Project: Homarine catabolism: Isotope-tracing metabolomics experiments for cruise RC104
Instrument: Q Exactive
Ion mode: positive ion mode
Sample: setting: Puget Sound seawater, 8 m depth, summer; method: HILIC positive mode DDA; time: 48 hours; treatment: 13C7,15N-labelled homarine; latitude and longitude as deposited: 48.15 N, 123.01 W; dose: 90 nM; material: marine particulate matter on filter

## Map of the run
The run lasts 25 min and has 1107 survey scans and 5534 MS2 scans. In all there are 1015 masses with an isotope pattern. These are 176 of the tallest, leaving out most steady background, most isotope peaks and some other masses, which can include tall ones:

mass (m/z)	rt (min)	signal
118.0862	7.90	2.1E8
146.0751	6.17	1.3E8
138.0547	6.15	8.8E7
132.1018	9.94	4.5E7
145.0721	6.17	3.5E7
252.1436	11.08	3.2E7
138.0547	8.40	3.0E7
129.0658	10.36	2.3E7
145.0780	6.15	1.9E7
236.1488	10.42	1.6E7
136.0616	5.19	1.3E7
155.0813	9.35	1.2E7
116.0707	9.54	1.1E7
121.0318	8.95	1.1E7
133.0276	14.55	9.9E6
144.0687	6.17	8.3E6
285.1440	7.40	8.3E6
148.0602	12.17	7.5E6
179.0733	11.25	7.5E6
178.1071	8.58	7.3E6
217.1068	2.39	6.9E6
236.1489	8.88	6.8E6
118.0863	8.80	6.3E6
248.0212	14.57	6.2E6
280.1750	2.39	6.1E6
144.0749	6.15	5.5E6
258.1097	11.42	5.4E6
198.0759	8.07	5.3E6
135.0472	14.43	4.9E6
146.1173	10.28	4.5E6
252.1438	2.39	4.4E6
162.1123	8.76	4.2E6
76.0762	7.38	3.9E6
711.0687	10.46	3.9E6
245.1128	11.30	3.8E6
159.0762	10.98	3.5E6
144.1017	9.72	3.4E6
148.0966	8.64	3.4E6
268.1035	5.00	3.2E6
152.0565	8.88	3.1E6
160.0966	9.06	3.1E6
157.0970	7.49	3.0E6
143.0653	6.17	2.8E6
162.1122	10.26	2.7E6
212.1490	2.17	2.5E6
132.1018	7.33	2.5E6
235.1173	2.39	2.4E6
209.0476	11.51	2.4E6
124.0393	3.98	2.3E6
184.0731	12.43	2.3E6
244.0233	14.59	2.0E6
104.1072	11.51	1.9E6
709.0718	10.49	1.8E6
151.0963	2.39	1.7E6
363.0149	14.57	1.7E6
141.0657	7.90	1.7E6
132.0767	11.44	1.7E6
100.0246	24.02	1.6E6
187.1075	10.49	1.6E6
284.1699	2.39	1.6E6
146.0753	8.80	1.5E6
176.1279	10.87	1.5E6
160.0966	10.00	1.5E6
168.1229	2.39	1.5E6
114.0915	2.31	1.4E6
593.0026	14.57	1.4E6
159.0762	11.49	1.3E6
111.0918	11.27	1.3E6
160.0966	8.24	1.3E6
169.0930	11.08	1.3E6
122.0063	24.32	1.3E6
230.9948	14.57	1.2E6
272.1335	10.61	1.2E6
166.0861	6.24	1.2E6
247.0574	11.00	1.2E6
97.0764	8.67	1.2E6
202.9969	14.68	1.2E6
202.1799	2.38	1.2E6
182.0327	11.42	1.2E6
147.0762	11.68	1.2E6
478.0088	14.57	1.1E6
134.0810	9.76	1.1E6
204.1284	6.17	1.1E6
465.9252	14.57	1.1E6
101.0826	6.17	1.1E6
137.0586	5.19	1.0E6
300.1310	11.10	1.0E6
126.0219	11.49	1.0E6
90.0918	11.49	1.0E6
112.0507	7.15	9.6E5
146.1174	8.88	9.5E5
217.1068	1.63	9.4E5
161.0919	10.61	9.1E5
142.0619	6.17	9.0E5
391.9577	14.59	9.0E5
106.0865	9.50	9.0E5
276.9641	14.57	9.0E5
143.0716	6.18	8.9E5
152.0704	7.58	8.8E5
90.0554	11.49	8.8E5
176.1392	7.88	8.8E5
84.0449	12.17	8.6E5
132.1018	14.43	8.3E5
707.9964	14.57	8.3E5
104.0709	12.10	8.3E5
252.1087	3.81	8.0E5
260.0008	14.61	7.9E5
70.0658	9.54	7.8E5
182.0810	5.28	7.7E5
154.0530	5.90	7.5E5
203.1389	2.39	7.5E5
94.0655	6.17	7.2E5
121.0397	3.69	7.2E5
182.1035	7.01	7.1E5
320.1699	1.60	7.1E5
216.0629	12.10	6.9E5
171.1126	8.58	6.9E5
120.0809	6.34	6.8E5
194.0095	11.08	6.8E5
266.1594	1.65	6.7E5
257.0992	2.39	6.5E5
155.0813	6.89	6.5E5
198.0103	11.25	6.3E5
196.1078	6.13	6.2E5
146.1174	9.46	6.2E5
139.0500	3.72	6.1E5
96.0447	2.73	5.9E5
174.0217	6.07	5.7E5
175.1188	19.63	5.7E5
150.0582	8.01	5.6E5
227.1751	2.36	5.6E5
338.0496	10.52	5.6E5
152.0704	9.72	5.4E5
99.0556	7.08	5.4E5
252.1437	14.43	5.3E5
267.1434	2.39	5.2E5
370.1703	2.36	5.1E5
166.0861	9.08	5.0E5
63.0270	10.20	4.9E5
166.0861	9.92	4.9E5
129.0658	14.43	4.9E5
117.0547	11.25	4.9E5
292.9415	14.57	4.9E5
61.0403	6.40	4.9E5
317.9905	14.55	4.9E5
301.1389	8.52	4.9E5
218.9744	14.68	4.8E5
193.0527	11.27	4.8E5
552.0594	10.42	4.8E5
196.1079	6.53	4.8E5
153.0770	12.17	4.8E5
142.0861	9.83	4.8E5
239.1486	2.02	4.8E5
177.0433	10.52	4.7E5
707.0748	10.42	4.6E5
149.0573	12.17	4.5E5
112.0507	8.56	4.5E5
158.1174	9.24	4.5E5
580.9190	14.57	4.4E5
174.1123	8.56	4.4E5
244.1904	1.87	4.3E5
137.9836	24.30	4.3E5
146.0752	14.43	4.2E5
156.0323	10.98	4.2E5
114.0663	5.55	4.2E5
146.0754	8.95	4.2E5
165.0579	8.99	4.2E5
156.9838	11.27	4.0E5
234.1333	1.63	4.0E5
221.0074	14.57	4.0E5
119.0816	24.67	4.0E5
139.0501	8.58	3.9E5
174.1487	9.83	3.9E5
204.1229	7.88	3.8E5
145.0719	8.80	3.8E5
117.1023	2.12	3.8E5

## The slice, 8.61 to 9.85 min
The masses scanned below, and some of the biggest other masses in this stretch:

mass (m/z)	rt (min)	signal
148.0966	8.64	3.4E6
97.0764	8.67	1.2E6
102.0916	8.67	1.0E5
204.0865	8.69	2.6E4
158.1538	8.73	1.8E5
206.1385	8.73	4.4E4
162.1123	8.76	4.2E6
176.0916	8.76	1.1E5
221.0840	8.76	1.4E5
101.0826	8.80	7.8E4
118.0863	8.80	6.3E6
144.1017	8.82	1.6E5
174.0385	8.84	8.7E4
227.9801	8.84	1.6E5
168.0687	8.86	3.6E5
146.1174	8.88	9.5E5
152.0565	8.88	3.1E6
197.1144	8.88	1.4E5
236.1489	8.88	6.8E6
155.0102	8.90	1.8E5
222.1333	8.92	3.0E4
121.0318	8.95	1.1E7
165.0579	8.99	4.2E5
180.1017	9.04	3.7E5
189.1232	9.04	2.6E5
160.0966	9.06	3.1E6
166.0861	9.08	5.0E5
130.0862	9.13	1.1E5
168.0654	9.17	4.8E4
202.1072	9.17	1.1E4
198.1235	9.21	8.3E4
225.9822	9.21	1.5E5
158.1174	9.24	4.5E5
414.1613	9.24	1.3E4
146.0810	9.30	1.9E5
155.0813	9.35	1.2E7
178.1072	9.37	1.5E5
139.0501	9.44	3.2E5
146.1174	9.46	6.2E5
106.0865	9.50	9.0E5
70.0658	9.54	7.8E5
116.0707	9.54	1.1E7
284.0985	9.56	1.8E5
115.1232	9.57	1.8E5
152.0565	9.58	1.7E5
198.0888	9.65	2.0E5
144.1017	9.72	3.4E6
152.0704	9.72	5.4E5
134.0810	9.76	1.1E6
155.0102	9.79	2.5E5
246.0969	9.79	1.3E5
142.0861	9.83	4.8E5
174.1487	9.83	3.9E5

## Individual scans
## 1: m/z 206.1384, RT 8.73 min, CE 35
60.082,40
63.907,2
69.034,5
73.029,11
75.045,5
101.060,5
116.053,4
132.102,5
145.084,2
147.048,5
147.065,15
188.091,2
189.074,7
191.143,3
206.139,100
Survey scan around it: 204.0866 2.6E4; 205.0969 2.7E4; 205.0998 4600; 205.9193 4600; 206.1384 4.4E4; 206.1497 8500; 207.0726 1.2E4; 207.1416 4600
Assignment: Ion formula C9H20NO4+; adduct and structure open. Estimated probability 0.98.
Possible structures for C9H20NO4 [M]+ (probability): 11% C[N+](C)(C)CCC(=O)OCC(O)CO (in silico) | 89% other
Peak formulas, by exact mass: 60.082 C3H10N+ loss of C6H10O4 | 69.034 C4H5O+ | 73.029 C3H5O2+ loss of C6H15NO2 | 75.045 C3H7O2+ loss of C6H13NO2 | 101.060 C5H9O2+ loss of C4H11NO2 | 132.102 C6H14NO2+ loss of C3H6O2 | 147.065 C6H11O4+ loss of C3H9N | 206.139 precursor

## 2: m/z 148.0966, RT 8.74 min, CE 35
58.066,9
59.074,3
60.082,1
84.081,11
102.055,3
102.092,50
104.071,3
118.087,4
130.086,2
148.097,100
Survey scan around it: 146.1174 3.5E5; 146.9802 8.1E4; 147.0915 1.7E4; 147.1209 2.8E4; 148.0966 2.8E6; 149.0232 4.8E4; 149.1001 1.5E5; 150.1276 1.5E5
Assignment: Ion formula C6H14NO3+; adduct and structure open. Estimated probability 1.00. Class: Carboxylic acids and derivatives.
Peak formulas, by exact mass: 58.066 C3H8N+ loss of C3H6O3 | 84.081 C5H10N+ loss of CH2O2 + H2O | 102.055 C4H8NO2+ loss of C2H6O | 102.092 C5H12NO+ loss of CH2O2 | 104.071 C4H10NO2+ loss of C2H4O | 118.087 C5H12NO2+ loss of CH2O | 148.097 precursor

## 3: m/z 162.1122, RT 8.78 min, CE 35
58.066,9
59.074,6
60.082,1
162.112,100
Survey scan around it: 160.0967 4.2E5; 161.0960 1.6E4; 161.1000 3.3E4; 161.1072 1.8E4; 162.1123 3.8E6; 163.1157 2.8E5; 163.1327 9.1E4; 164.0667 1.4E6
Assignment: Ion formula C7H16NO3+; adduct and structure open. Estimated probability 1.00.
Peak formulas, by exact mass: 58.066 C3H8N+ loss of C4H8O3 | 60.082 C3H10N+ loss of C4H6O3 | 162.112 precursor

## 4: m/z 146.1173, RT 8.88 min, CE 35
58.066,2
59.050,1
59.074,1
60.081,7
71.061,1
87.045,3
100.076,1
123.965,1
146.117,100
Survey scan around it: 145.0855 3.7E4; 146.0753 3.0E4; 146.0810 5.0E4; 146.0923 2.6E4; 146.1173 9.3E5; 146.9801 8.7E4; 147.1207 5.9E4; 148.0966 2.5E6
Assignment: Ion formula C7H16NO2+; adduct and structure open. Estimated probability 1.00.
Possible structures for C7H16NO2 [M]+ (probability): 25% 1-carboxypropan-2-yl(trimethyl)azanium, CC(CC(=O)O)[N+](C)(C)C | 5% 2-carboxypropyl(trimethyl)azanium, CC(C[N+](C)(C)C)C(=O)O | 5% Deoxycarnitine, C[N+](C)(C)CCCC(=O)O | 4% (2-hydroxy-3-oxobutyl)-trimethylazanium, CC(=O)C(O)C[N+](C)(C)C | 4% 1-acetyloxyethyl(trimethyl)azanium, CC(=O)OC(C)[N+](C)(C)C | 57% other
Peak formulas, by exact mass: 58.066 C3H8N+ loss of C4H8O2 | 59.050 C3H7O+ loss of C4H9NO | 60.081 C3H10N+ loss of C4H6O2 | 87.045 C4H7O2+ loss of C3H9N | 100.076 C5H10NO+ loss of C2H6O | 146.117 precursor

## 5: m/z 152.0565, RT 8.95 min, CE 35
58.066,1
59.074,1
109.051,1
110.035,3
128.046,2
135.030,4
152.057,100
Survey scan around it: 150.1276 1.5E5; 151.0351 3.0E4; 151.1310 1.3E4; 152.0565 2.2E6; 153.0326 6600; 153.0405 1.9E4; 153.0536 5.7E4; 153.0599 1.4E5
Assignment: Ion formula C5H6N5O+; adduct and structure open. Estimated probability 1.00. Class: Imidazopyrimidines.
Peak formulas, by exact mass: 109.051 C4H5N4+ loss of HNCO | 110.035 C4H4N3O+ loss of CH2N2 | 135.030 C5H3N4O+ loss of NH3 | 152.057 precursor

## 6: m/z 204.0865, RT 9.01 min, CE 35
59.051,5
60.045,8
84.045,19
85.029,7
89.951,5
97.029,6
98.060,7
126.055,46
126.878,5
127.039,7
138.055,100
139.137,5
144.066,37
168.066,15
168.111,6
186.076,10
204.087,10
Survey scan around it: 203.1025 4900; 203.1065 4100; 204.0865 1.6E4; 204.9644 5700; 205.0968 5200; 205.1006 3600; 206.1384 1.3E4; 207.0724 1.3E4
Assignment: Level 2: N-acetylglucosamine | C8H15NO6 | [M+H-H2O]+ | CC(O)=NC1C(O)OC(CO)C(O)C1O Ambiguous: N-Acetyl-D-Mannosamine (CC(=O)NC(C=O)C(O)C(O)C(O)CO) fits too. Compound class: Organooxygen compounds.
Peak formulas, by exact mass: 60.045 C2H6NO+ loss of C6H8O4 | 84.045 C4H6NO+ loss of C4H8O4 | 97.029 C5H5O2+ loss of C3H9NO3 | 98.060 C5H8NO+ loss of C3H6O4 | 126.055 C6H8NO2+ loss of C2H6O3 | 127.039 C6H7O3+ loss of C2H7NO2 | 138.055 C7H8NO2+ | 144.066 C6H10NO3+ loss of C2H4O2 | 168.066 C8H10NO3+ loss of 2 H2O | 186.076 C8H12NO4+ loss of H2O | 204.087 precursor

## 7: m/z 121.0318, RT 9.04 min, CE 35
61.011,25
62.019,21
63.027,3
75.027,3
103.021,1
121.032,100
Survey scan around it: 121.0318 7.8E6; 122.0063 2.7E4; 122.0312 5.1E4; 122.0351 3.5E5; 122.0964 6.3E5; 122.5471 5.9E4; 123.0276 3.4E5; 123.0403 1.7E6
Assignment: Likely formula C4H8O2S ([M+H]+, ion C4H9O2S+). Estimated probability 0.96. Class: Carboxylic acids and derivatives.
Peak formulas, by exact mass: 61.011 C2H5S+ loss of C2H4O2 | 63.027 C2H7S+ loss of C2H2O2 | 75.027 C3H7S+ loss of CH2O2 | 103.021 C4H7OS+ loss of H2O | 121.032 precursor

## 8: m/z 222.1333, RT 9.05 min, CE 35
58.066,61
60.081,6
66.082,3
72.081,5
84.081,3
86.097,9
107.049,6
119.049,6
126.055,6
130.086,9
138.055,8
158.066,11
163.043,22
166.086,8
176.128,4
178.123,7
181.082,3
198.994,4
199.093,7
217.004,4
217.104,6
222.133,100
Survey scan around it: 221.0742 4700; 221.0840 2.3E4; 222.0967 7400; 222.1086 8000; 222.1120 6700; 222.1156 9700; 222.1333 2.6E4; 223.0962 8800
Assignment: Ion formula probably C9H20NO5+. Estimated probability 0.59. The spectrum may be mixed.
Peak formulas, by exact mass: 58.066 C3H8N+ loss of C6H12O5 | 60.081 C3H10N+ loss of C6H10O5 | 72.081 C4H10N+ loss of C5H10O5 | 84.081 C5H10N+ loss of C4H10O5 | 86.097 C5H12N+ loss of C4H8O5 | 107.049 C7H7O+ | 119.049 C8H7O+ | 126.055 C6H8NO2+ | 130.086 C6H12NO2+ loss of C3H8O3 | 138.055 C7H8NO2+ | 176.128 C8H18NO3+ loss of CH2O2 | 222.133 precursor

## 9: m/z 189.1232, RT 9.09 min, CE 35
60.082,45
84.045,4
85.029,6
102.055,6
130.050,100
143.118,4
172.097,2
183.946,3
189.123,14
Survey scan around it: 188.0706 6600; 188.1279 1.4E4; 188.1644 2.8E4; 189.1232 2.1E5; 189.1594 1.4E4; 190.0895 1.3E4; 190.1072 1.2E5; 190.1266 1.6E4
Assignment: Ion formula C8H17N2O3+; adduct and structure open. Estimated probability 1.00.
Peak formulas, by exact mass: 60.082 C3H10N+ loss of C5H7NO3 | 84.045 C4H6NO+ loss of C4H11NO2 | 85.029 C4H5O2+ loss of C4H12N2O | 102.055 C4H8NO2+ loss of C4H9NO | 130.050 C5H8NO3+ loss of C3H9N | 189.123 precursor

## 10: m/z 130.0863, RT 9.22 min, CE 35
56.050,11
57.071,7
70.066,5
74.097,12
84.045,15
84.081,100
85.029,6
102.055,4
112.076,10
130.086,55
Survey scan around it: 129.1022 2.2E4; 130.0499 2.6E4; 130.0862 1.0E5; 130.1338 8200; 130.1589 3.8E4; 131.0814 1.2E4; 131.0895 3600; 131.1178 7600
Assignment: Likely formula C6H11NO2 ([M+H]+, ion C6H12NO2+). Estimated probability 0.97. Class: Carboxylic acids and derivatives.
Peak formulas, by exact mass: 56.050 C3H6N+ loss of C3H6O2 | 57.071 C4H9+ loss of C2H3NO2 | 70.066 C4H8N+ loss of C2H4O2 | 74.097 C4H12N+ loss of C2O2 | 84.045 C4H6NO+ loss of C2H6O | 84.081 C5H10N+ loss of CH2O2 | 85.029 C4H5O2+ loss of C2H7N | 112.076 C6H10NO+ loss of H2O | 130.086 precursor

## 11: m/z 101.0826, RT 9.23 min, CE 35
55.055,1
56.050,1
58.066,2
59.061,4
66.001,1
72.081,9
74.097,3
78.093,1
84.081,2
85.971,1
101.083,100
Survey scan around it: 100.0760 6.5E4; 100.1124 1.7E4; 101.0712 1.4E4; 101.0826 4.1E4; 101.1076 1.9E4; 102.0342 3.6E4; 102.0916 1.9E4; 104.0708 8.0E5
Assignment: Low-mass fragments fit 84.081 C5H10N+, 72.081 C4H10N+, 56.050 C3H6N+.

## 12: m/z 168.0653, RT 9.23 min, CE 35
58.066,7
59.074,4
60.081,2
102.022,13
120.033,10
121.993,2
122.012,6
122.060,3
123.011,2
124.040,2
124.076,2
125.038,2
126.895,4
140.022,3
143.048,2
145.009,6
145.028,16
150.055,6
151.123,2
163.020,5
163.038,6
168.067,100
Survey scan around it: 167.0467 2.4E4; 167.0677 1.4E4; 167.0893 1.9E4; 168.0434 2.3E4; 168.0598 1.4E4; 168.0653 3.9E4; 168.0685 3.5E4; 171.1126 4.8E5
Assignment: Ion formula probably C8H10NO3+. The spectrum may be mixed.

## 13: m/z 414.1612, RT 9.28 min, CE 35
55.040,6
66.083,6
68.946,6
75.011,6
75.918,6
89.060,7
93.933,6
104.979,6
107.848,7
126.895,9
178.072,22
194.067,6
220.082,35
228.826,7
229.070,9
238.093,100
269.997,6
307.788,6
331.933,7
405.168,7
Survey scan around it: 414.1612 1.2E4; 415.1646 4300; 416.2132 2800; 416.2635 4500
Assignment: Low-mass fragments fit 89.060 C4H9O2+.

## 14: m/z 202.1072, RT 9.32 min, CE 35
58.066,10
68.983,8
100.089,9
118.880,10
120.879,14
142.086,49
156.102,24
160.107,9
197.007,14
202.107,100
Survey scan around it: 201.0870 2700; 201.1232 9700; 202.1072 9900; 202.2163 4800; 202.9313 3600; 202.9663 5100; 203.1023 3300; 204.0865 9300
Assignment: Ion formula C9H16NO4+; adduct and structure open. Estimated probability 0.94.
Peak formulas, by exact mass: 58.066 C3H8N+ loss of C6H8O4 | 142.086 C7H12NO2+ loss of C2H4O2 | 156.102 C8H14NO2+ loss of CH2O2 | 202.107 precursor

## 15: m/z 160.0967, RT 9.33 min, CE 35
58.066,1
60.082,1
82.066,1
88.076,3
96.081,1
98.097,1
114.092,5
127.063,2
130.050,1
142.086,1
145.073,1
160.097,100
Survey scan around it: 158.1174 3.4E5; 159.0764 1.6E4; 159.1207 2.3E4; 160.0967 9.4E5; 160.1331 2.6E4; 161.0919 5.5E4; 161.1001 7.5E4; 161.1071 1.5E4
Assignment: Ion formula C7H14NO3+; adduct and structure open. Estimated probability 1.00. Class: Carboxylic acids and derivatives.
Peak formulas, by exact mass: 58.066 C3H8N+ loss of C4H6O3 | 60.082 C3H10N+ loss of C4H4O3 | 82.066 C5H8N+ loss of C2H6O3 | 88.076 C4H10NO+ loss of C3H4O2 | 96.081 C6H10N+ loss of CH2O2 + H2O | 98.097 C6H12N+ loss of CH2O3 | 114.092 C6H12NO+ loss of CH2O2 | 130.050 C5H8NO3+ loss of C2H6 | 142.086 C7H12NO2+ loss of H2O | 160.097 precursor

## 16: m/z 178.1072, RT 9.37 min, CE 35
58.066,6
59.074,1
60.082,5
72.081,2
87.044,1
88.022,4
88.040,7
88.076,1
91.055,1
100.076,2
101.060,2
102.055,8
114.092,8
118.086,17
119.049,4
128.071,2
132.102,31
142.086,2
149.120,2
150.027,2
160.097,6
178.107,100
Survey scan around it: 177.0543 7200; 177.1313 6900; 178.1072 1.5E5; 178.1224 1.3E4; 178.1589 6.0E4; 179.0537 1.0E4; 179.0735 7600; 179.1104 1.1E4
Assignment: Likely formula C7H15NO4 ([M+H]+, ion C7H16NO4+). Estimated probability 0.97. Class: Carboxylic acids and derivatives.
Possible structures for C7H15NO4 [M+H]+ (probability): 8% CC(CO)NC(C(=O)O)C(C)O | 7% CC(NC(C)(C)C(=O)O)C(O)O | 4% 2-[[(2S)-1,1-dihydroxypropan-2-yl]amino]butanoic acid, CCC(NC(C)C(O)O)C(=O)O | 81% other
Peak formulas, by exact mass: 58.066 C3H8N+ loss of C4H8O4 | 60.082 C3H10N+ loss of C4H6O4 | 72.081 C4H10N+ loss of C3H6O4 | 88.040 C3H6NO2+ loss of C4H10O2 | 88.076 C4H10NO+ loss of C3H6O3 | 100.076 C5H10NO+ loss of C2H6O3 | 101.060 C5H9O2+ loss of C2H7NO2 | 102.055 C4H8NO2+ loss of C3H8O2 | 114.092 C6H12NO+ loss of CH2O2 + H2O | 118.086 C5H12NO2+ loss of C2H4O2 | 128.071 C6H10NO2+ | 132.102 C6H14NO2+ loss of CH2O2 | 142.086 C7H12NO2+ loss of 2 H2O | 160.097 C7H14NO3+ loss of H2O | 178.107 precursor

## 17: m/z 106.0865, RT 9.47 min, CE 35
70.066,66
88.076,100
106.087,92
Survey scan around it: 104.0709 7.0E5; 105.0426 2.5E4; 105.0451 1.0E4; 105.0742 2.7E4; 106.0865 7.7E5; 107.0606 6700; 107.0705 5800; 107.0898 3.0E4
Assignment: C4H11NO2, seen as [M+H]+; assigned to Diethanolamine, OCCNCCO. Estimated probability 0.95. Class: Organonitrogen compounds.
Possible structures for C4H11NO2 [M+H]+ (probability): 95% Diethanolamine, OCCNCCO | 5% other
Peak formulas, by exact mass: 70.066 C4H8N+ loss of 2 H2O | 88.076 C4H10NO+ loss of H2O | 106.087 precursor

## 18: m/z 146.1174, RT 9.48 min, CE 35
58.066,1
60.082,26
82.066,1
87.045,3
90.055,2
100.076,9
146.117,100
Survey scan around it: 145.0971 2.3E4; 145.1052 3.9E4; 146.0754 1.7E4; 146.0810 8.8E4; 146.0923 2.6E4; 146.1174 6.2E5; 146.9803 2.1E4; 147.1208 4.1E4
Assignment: Ion formula C7H16NO2+; adduct and structure open. Estimated probability 1.00.
Possible structures for C7H16NO2 [M]+ (probability): 39% Acetylcholine, CC(=O)OCC[N+](C)(C)C | 13% Deoxycarnitine, C[N+](C)(C)CCCC(=O)O | 48% other
Peak formulas, by exact mass: 60.082 C3H10N+ loss of C4H6O2 | 82.066 C5H8N+ | 87.045 C4H7O2+ loss of C3H9N | 90.055 C3H8NO2+ loss of C4H8 | 100.076 C5H10NO+ loss of C2H6O | 146.117 precursor

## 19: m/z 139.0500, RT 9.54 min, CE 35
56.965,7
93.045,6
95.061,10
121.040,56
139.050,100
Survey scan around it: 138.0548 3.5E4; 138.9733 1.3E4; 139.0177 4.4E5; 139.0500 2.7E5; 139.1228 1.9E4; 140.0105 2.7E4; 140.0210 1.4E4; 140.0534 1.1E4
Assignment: C6H6N2O2, seen as [M+H]+; assigned to Urocanic acid, O=C(O)C=Cc1cnc[nH]1. Estimated probability 0.90. Class: Azoles.
Possible structures for C6H6N2O2 [M+H]+ (probability): 90% Urocanic acid, O=C(O)C=Cc1cnc[nH]1 | 4% 2-(1H-pyrimidin-6-ylidene)acetic acid, O=C(O)C=C1C=CN=CN1 | 6% other
Peak formulas, by exact mass: 93.045 C5H5N2+ loss of CH2O2 | 95.061 C5H7N2+ loss of CO2 | 121.040 C6H5N2O+ loss of H2O | 139.050 precursor

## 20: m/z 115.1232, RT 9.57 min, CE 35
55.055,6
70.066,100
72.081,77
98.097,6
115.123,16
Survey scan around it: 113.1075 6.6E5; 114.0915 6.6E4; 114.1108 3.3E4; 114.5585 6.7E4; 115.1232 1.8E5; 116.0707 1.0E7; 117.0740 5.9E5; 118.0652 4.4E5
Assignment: Likely formula C6H14N2 ([M+H]+, ion C6H15N2+). Estimated probability 0.93. Class: Organonitrogen compounds.
Peak formulas, by exact mass: 55.055 C4H7+ loss of C2H8N2 | 70.066 C4H8N+ loss of C2H7N | 72.081 C4H10N+ loss of C2H5N | 98.097 C6H12N+ loss of NH3 | 115.123 precursor

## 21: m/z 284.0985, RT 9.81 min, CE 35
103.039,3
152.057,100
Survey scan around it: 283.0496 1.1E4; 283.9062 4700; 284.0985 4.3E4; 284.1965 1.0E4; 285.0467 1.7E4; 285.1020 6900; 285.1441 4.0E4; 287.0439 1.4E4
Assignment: Tentatively Guanosine, Nc1nc2c(ncn2C2OC(CO)C(O)C2O)c(=O)[nH]1 or a related isomer (C10H13N5O5, [M+H]+). Estimated probability 0.57. Class: Purine nucleosides.
Possible structures for C10H13N5O5 [M+H]+ (probability): 18% Guanosine, Nc1nc2c(ncn2C2OC(CO)C(O)C2O)c(=O)[nH]1 | 82% other
Peak formulas, by exact mass: 152.057 C5H6N5O+ loss of C5H8O4

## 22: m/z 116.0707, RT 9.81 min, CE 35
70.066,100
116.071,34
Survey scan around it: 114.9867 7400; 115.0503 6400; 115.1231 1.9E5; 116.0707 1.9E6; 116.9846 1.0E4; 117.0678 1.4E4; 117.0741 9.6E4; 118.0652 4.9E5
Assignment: Ion formula C5H10NO2+; adduct and structure open. Estimated probability 0.96. Class: Carboxylic acids and derivatives.
Possible structures for C5H9NO2 [M+H]+ (probability): 18% Proline, O=C(O)C1CCCN1 | 82% other
Peak formulas, by exact mass: 70.066 C4H8N+ loss of CH2O2 | 116.071 precursor

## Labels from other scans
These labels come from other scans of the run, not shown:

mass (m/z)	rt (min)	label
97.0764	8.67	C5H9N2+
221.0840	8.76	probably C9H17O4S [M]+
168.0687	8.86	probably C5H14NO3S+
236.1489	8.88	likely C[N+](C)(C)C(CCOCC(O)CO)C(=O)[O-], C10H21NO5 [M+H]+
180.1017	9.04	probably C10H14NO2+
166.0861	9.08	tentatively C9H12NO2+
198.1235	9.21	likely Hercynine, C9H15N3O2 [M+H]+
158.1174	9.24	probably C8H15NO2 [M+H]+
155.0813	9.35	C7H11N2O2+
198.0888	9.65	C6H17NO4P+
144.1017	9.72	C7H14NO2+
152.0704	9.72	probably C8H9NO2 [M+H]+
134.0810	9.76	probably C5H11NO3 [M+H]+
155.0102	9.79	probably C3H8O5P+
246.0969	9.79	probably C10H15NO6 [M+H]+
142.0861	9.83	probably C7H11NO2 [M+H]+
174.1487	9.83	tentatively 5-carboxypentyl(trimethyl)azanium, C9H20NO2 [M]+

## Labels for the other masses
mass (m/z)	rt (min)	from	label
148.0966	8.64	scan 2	C6H14NO3+
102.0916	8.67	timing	probably an in-source fragment of the molecule that gives 148.0966 (C6H14NO3+)
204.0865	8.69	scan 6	putatively N-acetylglucosamine or an isomer, C8H15NO6 [M+H-H2O]+
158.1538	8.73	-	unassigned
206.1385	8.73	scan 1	C9H20NO4+
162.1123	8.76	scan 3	C7H16NO3+
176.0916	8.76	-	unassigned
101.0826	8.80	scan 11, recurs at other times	unassigned (perhaps background, or a peak's tail)
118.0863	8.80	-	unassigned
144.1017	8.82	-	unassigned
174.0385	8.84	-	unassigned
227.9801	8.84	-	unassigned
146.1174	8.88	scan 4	C7H16NO2+
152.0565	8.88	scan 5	C5H6N5O+
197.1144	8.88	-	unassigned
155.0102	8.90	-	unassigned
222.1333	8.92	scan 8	tentatively C9H20NO5+ (the spectrum may be mixed)
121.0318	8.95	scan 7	probably C4H8O2S [M+H]+
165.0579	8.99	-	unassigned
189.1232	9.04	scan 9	C8H17N2O3+
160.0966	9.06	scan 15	C7H14NO3+
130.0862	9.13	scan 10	probably C6H11NO2 [M+H]+
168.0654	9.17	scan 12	tentatively C8H10NO3+ (the spectrum may be mixed)
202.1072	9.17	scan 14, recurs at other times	C9H16NO4+ (perhaps background, or a peak's tail)
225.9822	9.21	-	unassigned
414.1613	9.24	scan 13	unassigned
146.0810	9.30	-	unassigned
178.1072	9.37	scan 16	probably C7H15NO4 [M+H]+
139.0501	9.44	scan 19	Urocanic acid, C6H6N2O2 [M+H]+
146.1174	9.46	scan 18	C7H16NO2+
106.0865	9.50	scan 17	Diethanolamine, C4H11NO2 [M+H]+, usually a lab contaminant
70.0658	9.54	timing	probably [M+H-2H2O]+ of the molecule that gives 106.0865 (Diethanolamine), usually a lab contaminant
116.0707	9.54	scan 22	C5H10NO2+
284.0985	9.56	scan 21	tentatively Guanosine or an isomer, C10H13N5O5 [M+H]+
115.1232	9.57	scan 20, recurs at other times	probably C6H14N2 [M+H]+ (perhaps background, or a peak's tail)
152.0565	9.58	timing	probably an in-source fragment of the molecule that gives 284.0985 (tentatively Guanosine or an isomer)

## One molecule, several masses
- At 9.50 min, 2 masses probably come from one molecule, Diethanolamine (C4H11NO2), usually a lab contaminant: 106.0865 [M+H]+ and 70.0658 [M+H-2H2O]+.
- At 9.56 min, 2 masses probably come from one molecule, tentatively Guanosine or an isomer (C10H13N5O5): 284.0985 [M+H]+ and 152.0565 fragment.